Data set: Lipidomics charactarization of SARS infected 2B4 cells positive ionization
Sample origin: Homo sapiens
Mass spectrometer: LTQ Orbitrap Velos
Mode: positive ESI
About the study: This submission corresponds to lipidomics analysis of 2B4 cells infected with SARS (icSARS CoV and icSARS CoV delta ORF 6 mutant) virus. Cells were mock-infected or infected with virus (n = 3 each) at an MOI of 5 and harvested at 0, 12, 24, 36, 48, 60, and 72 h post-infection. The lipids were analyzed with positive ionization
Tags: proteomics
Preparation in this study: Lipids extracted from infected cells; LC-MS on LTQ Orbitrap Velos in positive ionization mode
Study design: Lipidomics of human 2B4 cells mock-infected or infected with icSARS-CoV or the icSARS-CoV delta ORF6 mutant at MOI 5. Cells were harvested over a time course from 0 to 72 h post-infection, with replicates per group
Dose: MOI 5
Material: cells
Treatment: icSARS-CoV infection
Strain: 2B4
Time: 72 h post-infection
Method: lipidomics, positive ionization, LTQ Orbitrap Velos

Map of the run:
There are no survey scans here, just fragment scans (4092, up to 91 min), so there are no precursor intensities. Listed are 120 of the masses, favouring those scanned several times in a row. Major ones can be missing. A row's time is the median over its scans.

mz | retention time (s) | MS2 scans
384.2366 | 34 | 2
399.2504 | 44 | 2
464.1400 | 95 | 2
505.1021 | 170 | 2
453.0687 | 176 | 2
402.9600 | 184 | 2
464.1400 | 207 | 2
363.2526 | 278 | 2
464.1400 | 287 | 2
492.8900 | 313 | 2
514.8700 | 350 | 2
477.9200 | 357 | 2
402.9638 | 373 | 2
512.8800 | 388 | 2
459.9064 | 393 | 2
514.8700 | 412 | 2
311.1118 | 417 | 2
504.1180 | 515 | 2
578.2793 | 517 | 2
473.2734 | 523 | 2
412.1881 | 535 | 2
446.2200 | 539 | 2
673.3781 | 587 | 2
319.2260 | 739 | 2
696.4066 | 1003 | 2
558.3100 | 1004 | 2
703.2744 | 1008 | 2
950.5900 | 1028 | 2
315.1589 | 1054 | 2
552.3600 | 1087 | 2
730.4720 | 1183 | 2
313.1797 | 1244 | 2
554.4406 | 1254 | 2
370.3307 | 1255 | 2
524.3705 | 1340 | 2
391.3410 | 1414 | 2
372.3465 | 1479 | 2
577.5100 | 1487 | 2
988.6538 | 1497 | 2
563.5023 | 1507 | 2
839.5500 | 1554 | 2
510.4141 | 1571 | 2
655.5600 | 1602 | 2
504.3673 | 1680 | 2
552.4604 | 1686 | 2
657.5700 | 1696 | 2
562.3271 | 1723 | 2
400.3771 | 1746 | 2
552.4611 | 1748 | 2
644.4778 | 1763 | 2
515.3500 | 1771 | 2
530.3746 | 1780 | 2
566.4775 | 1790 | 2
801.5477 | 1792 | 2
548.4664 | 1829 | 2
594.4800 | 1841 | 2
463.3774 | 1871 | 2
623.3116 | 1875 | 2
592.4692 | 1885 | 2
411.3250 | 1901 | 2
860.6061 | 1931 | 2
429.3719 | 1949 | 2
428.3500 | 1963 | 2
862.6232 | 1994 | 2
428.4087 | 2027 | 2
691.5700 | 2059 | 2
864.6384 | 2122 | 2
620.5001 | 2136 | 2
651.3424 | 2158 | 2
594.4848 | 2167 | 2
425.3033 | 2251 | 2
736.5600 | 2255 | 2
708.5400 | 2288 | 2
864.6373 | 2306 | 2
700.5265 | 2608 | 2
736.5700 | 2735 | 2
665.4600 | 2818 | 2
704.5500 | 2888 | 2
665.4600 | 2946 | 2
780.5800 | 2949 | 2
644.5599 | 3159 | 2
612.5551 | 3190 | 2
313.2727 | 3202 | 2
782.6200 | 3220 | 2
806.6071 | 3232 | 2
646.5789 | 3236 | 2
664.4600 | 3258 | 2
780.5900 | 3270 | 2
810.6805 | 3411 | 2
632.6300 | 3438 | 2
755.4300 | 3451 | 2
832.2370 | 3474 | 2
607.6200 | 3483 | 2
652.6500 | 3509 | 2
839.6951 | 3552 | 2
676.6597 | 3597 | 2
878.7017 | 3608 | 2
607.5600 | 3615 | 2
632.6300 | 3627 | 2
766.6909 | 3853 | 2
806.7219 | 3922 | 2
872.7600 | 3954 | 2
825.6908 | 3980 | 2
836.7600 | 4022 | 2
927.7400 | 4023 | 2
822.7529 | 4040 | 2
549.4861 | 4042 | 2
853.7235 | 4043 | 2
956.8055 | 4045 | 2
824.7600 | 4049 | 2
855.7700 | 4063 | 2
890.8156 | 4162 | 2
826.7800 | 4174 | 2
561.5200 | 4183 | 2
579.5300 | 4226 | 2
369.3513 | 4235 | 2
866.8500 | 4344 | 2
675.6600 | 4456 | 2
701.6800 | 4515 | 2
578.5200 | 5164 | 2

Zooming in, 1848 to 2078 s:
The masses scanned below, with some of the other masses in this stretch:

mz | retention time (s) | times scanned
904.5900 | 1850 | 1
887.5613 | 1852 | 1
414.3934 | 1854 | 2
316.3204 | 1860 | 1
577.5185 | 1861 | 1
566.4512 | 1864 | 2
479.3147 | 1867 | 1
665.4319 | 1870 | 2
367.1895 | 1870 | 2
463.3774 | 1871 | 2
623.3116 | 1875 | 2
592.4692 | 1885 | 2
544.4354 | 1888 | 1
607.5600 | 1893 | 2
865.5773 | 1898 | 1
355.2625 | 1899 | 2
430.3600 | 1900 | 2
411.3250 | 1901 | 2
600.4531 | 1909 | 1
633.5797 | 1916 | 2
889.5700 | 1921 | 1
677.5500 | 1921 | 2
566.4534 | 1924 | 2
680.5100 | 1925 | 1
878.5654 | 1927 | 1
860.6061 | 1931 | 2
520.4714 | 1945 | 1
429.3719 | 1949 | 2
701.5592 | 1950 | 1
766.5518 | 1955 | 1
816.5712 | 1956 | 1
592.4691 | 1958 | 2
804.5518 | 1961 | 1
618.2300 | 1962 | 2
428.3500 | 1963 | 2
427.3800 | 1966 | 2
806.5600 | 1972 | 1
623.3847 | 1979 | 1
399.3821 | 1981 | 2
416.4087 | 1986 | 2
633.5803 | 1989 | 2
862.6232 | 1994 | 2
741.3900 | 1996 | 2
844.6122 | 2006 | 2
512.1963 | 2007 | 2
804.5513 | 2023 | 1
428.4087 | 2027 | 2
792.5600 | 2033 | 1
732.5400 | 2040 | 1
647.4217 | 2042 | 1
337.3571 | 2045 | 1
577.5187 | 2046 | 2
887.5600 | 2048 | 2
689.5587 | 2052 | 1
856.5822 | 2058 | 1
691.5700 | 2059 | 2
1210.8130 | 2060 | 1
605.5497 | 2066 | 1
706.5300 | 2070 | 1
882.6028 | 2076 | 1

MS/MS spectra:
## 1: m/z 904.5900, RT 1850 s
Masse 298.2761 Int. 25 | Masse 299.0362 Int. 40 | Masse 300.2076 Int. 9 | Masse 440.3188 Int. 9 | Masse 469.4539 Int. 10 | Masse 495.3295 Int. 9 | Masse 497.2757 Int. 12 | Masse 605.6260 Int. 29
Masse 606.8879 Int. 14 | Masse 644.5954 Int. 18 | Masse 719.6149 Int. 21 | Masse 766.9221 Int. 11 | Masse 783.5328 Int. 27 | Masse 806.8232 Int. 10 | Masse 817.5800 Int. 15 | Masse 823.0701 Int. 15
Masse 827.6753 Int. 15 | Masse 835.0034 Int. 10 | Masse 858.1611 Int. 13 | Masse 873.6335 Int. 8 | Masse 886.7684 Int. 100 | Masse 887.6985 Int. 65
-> Best ion formula, uncertain: C47H87NO13P+. Much of the strong signal is not assigned to this ion.

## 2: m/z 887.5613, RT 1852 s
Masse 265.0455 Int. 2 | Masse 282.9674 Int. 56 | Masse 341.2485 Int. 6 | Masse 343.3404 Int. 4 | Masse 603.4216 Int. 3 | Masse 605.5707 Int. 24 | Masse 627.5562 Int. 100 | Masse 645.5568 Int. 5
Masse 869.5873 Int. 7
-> Tentatively the lipid PI 38:4 (C47H83O13P, [M+H]+). A better scan would help confirm this.

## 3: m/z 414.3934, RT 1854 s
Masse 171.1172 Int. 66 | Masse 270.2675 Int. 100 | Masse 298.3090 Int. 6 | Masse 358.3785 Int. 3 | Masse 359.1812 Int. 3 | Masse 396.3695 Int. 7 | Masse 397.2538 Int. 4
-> Ion formula C25H52NO3+; adduct and structure open. A better scan would help confirm this. Much of the strong signal is not assigned to this ion.

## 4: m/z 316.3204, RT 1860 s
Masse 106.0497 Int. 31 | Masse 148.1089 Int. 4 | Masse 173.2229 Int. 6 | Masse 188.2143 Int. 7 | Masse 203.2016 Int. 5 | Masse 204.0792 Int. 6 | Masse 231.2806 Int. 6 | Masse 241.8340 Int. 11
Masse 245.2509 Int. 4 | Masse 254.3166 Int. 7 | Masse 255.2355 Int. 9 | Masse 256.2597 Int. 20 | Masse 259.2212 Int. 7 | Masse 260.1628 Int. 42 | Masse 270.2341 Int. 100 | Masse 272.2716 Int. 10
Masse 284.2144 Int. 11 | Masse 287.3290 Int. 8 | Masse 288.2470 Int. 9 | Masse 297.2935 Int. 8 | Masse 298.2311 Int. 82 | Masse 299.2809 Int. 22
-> Best ion formula, uncertain: C19H42NO2+. Much of the strong signal is not assigned to this ion.

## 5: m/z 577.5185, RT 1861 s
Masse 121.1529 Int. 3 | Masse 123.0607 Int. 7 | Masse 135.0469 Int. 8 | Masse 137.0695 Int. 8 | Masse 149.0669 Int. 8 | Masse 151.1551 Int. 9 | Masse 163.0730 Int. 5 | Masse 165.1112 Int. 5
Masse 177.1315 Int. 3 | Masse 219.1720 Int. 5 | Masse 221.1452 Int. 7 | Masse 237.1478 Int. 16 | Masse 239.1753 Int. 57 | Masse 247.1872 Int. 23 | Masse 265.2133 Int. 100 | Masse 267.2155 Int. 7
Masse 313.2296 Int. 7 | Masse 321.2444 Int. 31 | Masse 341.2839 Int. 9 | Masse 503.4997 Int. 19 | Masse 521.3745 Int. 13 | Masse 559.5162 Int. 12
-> Ion formula C37H69O4+; adduct and structure open. A better scan would help confirm this.

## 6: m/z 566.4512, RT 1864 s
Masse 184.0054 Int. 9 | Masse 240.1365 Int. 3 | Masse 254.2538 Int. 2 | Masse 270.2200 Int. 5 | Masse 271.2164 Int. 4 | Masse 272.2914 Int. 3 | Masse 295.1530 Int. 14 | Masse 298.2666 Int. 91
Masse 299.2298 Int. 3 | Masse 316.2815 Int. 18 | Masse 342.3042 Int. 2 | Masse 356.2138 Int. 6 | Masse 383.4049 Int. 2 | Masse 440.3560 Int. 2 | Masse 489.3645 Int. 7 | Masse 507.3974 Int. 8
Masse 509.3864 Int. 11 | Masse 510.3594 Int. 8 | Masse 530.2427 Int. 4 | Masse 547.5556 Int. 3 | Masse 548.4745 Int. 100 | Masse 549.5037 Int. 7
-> Ion formula C30H65NO6P+; adduct and structure open. A better scan would help confirm this.

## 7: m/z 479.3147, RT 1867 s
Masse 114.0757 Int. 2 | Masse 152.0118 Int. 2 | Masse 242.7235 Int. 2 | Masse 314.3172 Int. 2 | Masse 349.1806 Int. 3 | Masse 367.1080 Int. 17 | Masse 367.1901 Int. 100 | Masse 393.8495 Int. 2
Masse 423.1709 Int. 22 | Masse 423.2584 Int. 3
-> Candidate ion formulas, none certain: C31H43O4+, score 0.25. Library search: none.

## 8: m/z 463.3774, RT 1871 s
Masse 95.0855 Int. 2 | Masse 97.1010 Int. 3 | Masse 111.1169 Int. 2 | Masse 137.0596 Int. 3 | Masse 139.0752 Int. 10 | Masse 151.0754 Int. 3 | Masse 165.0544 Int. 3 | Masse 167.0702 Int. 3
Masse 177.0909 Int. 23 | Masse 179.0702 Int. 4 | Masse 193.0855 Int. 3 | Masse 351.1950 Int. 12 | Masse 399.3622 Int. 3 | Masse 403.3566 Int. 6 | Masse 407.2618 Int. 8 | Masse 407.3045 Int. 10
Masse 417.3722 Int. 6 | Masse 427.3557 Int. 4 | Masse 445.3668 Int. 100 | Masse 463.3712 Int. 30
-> Peaks explained: 445.3668 C29H49O3+, 427.3557 C29H47O2+, 417.3722 C28H49O2+, 403.3566 C27H47O2+, 177.0909 C11H13O2+, 139.0752 C8H11O2+. C29H51O4+; most likely C29H50O4 as [M+H]+. No structure assigned.
Structure candidates for C29H50O4 [M+H]+, most likely first:
- CC1=C(C)C(=O)C2(CCC(C)(O)CCCC(C)CCCC(C)CCCC(C)C)OC2(C)C1=O, p=12%
- Alpha-Tocospiro A, CC(=O)C1(O)C(C)=C(C)C(=O)C12CCC(C)(CCCC(C)CCCC(C)CCCC(C)C)O2, p=11%
- CC1=C(CCC(C)(O)CCCC(C)CCCC(C)CCCC(C)C)C(=O)C2(C)OC2(C)C1=O, p=11%
- CC(=O)C12OC(C)(CCCC(C)CCCC(C)CCCC(C)C)CCC1(O)C(=O)C(C)=C2C, p=5%
- CC1=C2CCC(C)(CCCC(C)CCCC(C)CCCC(C)C)OC23OC3(C)C(C)(O)C1=O, p=3%
- not listed, p=58%

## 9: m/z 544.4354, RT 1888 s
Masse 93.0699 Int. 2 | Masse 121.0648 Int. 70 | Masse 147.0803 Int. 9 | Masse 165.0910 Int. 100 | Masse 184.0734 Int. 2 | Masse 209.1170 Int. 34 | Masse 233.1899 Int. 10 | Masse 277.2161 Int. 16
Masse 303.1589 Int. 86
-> Ion formula C34H58NO4+; adduct and structure open.

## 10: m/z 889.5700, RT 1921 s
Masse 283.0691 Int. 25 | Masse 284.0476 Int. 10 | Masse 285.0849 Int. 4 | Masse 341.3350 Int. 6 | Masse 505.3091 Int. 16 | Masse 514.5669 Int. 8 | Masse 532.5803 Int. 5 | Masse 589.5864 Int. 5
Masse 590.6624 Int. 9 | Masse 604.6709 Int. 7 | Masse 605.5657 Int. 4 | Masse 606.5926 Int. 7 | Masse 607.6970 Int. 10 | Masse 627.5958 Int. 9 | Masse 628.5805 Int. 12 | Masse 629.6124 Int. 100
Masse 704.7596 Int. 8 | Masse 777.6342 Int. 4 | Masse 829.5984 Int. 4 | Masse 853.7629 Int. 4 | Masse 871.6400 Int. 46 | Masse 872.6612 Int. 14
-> Best ion formula, uncertain: C47H84O13P+. The selected precursor is its M+2 isotope peak.

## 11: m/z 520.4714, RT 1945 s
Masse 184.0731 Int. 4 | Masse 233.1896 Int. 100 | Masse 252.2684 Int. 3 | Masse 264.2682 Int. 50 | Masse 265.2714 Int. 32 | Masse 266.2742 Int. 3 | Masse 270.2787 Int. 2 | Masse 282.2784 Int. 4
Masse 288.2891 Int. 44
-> ceramide; Cer 18:1;O2/15:2; C33H61NO3; [M+H]+. Double-bond positions are not determined.

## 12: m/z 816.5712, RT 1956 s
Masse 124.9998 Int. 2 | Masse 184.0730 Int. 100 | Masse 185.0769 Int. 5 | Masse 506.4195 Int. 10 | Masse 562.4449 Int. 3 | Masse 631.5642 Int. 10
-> Lipid PS 38:2 (C44H82NO10P, [M+H]+); chains and positions are not fixed.

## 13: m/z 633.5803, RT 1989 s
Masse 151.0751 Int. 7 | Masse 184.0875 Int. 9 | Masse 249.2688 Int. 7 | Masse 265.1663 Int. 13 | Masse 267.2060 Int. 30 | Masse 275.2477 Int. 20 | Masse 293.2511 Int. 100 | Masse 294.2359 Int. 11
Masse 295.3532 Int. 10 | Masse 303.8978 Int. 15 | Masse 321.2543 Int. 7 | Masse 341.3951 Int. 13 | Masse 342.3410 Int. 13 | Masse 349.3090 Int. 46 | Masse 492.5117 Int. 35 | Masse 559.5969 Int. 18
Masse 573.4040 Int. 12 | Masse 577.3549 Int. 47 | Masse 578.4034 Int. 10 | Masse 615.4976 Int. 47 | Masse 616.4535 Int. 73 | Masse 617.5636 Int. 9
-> Best ion formula, uncertain: C41H77O4+. A better scan would help confirm this. Much of the strong signal is not assigned to this ion.

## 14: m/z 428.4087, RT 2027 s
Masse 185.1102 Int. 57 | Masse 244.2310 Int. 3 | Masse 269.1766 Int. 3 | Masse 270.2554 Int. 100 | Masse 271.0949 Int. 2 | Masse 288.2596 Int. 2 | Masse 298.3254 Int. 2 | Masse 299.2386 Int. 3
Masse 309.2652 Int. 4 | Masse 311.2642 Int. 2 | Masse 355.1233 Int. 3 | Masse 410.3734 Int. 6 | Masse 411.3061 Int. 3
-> Best ion formula, uncertain: C26H54NO3+. A better scan would help confirm this.

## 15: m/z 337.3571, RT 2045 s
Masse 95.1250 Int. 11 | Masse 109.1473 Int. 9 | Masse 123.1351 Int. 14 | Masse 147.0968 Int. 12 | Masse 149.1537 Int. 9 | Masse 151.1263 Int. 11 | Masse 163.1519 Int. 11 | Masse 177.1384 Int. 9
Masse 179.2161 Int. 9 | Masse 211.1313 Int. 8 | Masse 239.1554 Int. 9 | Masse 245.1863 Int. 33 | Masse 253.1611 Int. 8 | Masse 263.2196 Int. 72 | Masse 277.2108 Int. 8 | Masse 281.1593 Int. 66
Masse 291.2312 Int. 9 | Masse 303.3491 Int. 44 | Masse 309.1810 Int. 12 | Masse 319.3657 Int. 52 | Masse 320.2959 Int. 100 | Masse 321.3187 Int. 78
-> Best ion formula, uncertain: C22H45N2+. Much of the strong signal is not assigned to this ion.

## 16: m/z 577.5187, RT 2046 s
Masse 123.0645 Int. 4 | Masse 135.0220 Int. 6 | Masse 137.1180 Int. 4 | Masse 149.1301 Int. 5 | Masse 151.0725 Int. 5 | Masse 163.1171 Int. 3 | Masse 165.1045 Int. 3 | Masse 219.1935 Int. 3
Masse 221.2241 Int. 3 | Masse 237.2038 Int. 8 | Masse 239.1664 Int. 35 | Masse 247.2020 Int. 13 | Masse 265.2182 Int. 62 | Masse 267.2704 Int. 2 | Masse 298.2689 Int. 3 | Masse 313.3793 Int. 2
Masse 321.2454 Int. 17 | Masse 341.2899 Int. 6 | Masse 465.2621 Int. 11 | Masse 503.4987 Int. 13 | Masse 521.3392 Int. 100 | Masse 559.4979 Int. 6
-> Best ion formula, uncertain: C37H69O4+.

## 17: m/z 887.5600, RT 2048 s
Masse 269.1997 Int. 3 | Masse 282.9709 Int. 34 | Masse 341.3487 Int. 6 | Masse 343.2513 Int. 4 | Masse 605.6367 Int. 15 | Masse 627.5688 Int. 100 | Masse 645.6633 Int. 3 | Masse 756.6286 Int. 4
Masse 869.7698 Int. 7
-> C45H85NaO13P+; most likely C45H85O13P as [M+Na]+. No structure assigned. Likely class: Glycerophospholipids. A better scan would help confirm this.

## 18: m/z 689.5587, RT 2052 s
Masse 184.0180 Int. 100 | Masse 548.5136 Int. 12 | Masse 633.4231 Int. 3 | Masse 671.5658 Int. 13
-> Best ion formula, uncertain: C38H78N2O6P+. A better scan would help confirm this.

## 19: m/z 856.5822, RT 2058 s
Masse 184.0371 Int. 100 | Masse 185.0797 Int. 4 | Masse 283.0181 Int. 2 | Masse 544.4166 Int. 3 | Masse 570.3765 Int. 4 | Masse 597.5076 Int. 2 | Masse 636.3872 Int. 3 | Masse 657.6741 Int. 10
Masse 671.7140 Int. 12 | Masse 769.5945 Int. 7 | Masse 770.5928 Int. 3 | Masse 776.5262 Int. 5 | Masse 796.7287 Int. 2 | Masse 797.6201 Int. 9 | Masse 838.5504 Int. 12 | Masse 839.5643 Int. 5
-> Tentatively the lipid PC 42:9 (C50H82NO8P, [M+H]+).

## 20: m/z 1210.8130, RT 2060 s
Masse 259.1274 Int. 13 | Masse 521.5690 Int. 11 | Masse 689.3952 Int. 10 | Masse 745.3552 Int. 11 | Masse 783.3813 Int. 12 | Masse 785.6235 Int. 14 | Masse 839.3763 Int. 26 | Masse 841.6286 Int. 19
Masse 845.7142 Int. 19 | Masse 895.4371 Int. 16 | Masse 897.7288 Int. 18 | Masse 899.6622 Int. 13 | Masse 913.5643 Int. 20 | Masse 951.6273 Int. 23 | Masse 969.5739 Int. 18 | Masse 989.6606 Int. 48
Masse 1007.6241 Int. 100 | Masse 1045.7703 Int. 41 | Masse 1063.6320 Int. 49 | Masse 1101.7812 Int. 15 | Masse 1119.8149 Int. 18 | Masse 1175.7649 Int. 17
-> C61H109N11NaO12+; most likely C61H109N11O12 as [M+Na]+. No structure assigned. Likely class: Peptidomimetics.
Structure candidates for C61H109N11O12 [M+Na]+, most likely first:
- Cyclosporin B, CC=CCC(C)C(O)C1C(=O)NC(C)C(=O)N(C)CC(=O)N(C)C(CC(C)C)C(=O)NC(C(C)C)C(=O)N(C)C(CC(C)C)C(=O)NC(C)C(=O)NC(C)C(=O)N(C)C(CC(C)C)C(=O)N(C)C(CC(C)C)C(=O)N(C)C(C(C)C)C(=O)N1C, p=7%
- Cyclosporin E, CC=CCC(C)C(O)C1C(=O)NC(CC)C(=O)N(C)CC(=O)N(C)C(CC(C)C)C(=O)NC(C(C)C)C(=O)N(C)C(CC(C)C)C(=O)NC(C)C(=O)NC(C)C(=O)N(C)C(CC(C)C)C(=O)N(C)C(CC(C)C)C(=O)NC(C(C)C)C(=O)N1C, p=6%
- cyclosporin A metabolite M21, CC=CCC(C)C(O)C1C(=O)NC(CC)C(=O)N(C)CC(=O)NC(CC(C)C)C(=O)NC(C(C)C)C(=O)N(C)C(CC(C)C)C(=O)NC(C)C(=O)NC(C)C(=O)N(C)C(CC(C)C)C(=O)N(C)C(CC(C)C)C(=O)N(C)C(C(C)C)C(=O)N1C, p=4%
- not listed, p=83%

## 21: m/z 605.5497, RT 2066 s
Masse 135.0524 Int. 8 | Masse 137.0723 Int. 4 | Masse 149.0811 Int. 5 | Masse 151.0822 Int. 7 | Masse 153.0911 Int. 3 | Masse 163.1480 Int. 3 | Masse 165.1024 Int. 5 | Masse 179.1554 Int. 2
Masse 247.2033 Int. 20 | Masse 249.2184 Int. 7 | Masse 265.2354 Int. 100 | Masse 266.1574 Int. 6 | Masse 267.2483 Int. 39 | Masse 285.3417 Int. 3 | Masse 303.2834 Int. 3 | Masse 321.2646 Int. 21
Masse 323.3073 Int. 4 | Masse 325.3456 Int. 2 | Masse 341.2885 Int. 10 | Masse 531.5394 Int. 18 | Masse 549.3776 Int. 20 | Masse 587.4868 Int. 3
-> Best ion formula, uncertain: C39H73O4+. A better scan would help confirm this. Much of the strong signal is not assigned to this ion.

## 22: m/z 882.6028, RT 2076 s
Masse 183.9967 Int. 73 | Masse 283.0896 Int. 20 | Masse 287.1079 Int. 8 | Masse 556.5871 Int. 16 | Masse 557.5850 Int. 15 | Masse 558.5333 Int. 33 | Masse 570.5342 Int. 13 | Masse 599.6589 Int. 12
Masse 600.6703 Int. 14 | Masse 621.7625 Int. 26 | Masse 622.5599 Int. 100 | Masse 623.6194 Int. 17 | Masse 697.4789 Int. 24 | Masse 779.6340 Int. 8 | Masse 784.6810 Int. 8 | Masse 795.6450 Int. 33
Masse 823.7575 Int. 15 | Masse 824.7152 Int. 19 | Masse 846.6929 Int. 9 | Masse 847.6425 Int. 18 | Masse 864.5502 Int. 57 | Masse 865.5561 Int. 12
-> Best ion formula, uncertain: C52H85NO8P+. A better scan would help confirm this.

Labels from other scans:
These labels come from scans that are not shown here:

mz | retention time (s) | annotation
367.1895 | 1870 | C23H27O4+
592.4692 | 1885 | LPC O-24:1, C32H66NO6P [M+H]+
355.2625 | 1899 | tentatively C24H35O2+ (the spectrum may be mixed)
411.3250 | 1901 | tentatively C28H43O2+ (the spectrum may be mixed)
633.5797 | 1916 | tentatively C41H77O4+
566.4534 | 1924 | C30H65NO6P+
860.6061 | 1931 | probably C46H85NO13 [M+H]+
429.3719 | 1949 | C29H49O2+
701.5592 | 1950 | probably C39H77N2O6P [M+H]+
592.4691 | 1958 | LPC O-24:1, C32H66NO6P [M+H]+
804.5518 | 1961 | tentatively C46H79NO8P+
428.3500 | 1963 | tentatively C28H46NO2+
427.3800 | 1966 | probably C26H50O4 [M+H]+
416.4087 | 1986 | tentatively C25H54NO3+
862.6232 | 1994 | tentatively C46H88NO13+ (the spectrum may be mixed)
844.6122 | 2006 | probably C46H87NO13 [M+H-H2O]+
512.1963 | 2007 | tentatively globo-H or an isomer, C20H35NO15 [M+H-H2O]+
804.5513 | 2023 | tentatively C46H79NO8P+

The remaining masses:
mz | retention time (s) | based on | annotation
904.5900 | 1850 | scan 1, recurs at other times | tentatively C47H87NO13P+ (the spectrum may be mixed) (perhaps background, or a peak's tail)
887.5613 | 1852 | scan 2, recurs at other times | tentatively PI 38:4, C47H83O13P [M+H]+ (perhaps background, or a peak's tail)
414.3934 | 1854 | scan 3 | probably C25H52NO3+ (the spectrum may be mixed)
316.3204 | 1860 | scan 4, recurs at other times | tentatively C19H42NO2+ (the spectrum may be mixed) (perhaps background, or a peak's tail)
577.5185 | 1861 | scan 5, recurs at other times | probably C37H69O4+ (perhaps background, or a peak's tail)
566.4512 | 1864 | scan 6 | probably C30H65NO6P+
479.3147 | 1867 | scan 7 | unassigned
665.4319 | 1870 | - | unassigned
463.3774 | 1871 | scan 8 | probably C29H50O4 [M+H]+
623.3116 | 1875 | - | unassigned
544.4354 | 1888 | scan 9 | C34H58NO4+
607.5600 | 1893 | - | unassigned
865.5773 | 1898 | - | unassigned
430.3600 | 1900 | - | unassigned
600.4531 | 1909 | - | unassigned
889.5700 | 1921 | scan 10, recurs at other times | perhaps an isotope peak of C47H84O13P+ (perhaps background, or a peak's tail)
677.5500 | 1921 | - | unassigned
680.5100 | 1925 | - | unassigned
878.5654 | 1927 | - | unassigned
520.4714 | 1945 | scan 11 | Cer 18:1;O2/15:2, C33H61NO3 [M+H]+
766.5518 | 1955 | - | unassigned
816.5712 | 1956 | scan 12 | PS 38:2, C44H82NO10P [M+H]+
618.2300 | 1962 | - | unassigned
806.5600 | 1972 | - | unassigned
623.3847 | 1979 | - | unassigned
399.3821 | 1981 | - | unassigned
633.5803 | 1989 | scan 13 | tentatively C41H77O4+ (the spectrum may be mixed)
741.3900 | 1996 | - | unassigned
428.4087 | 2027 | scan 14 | tentatively C26H54NO3+
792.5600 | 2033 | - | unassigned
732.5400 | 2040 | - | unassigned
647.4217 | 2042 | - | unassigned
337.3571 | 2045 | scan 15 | tentatively C22H45N2+ (the spectrum may be mixed)
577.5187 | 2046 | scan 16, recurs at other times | tentatively C37H69O4+ (perhaps background, or a peak's tail)
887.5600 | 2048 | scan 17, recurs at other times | probably C45H85O13P [M+Na]+ (perhaps background, or a peak's tail)
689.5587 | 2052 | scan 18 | tentatively C38H78N2O6P+
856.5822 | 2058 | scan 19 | tentatively PC 42:9, C50H82NO8P [M+H]+
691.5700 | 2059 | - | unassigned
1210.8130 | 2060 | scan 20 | probably C61H109N11O12 [M+Na]+
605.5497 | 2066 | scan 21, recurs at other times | tentatively C39H73O4+ (the spectrum may be mixed) (perhaps background, or a peak's tail)
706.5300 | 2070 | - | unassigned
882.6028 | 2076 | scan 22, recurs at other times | tentatively C52H85NO8P+ (perhaps background, or a peak's tail)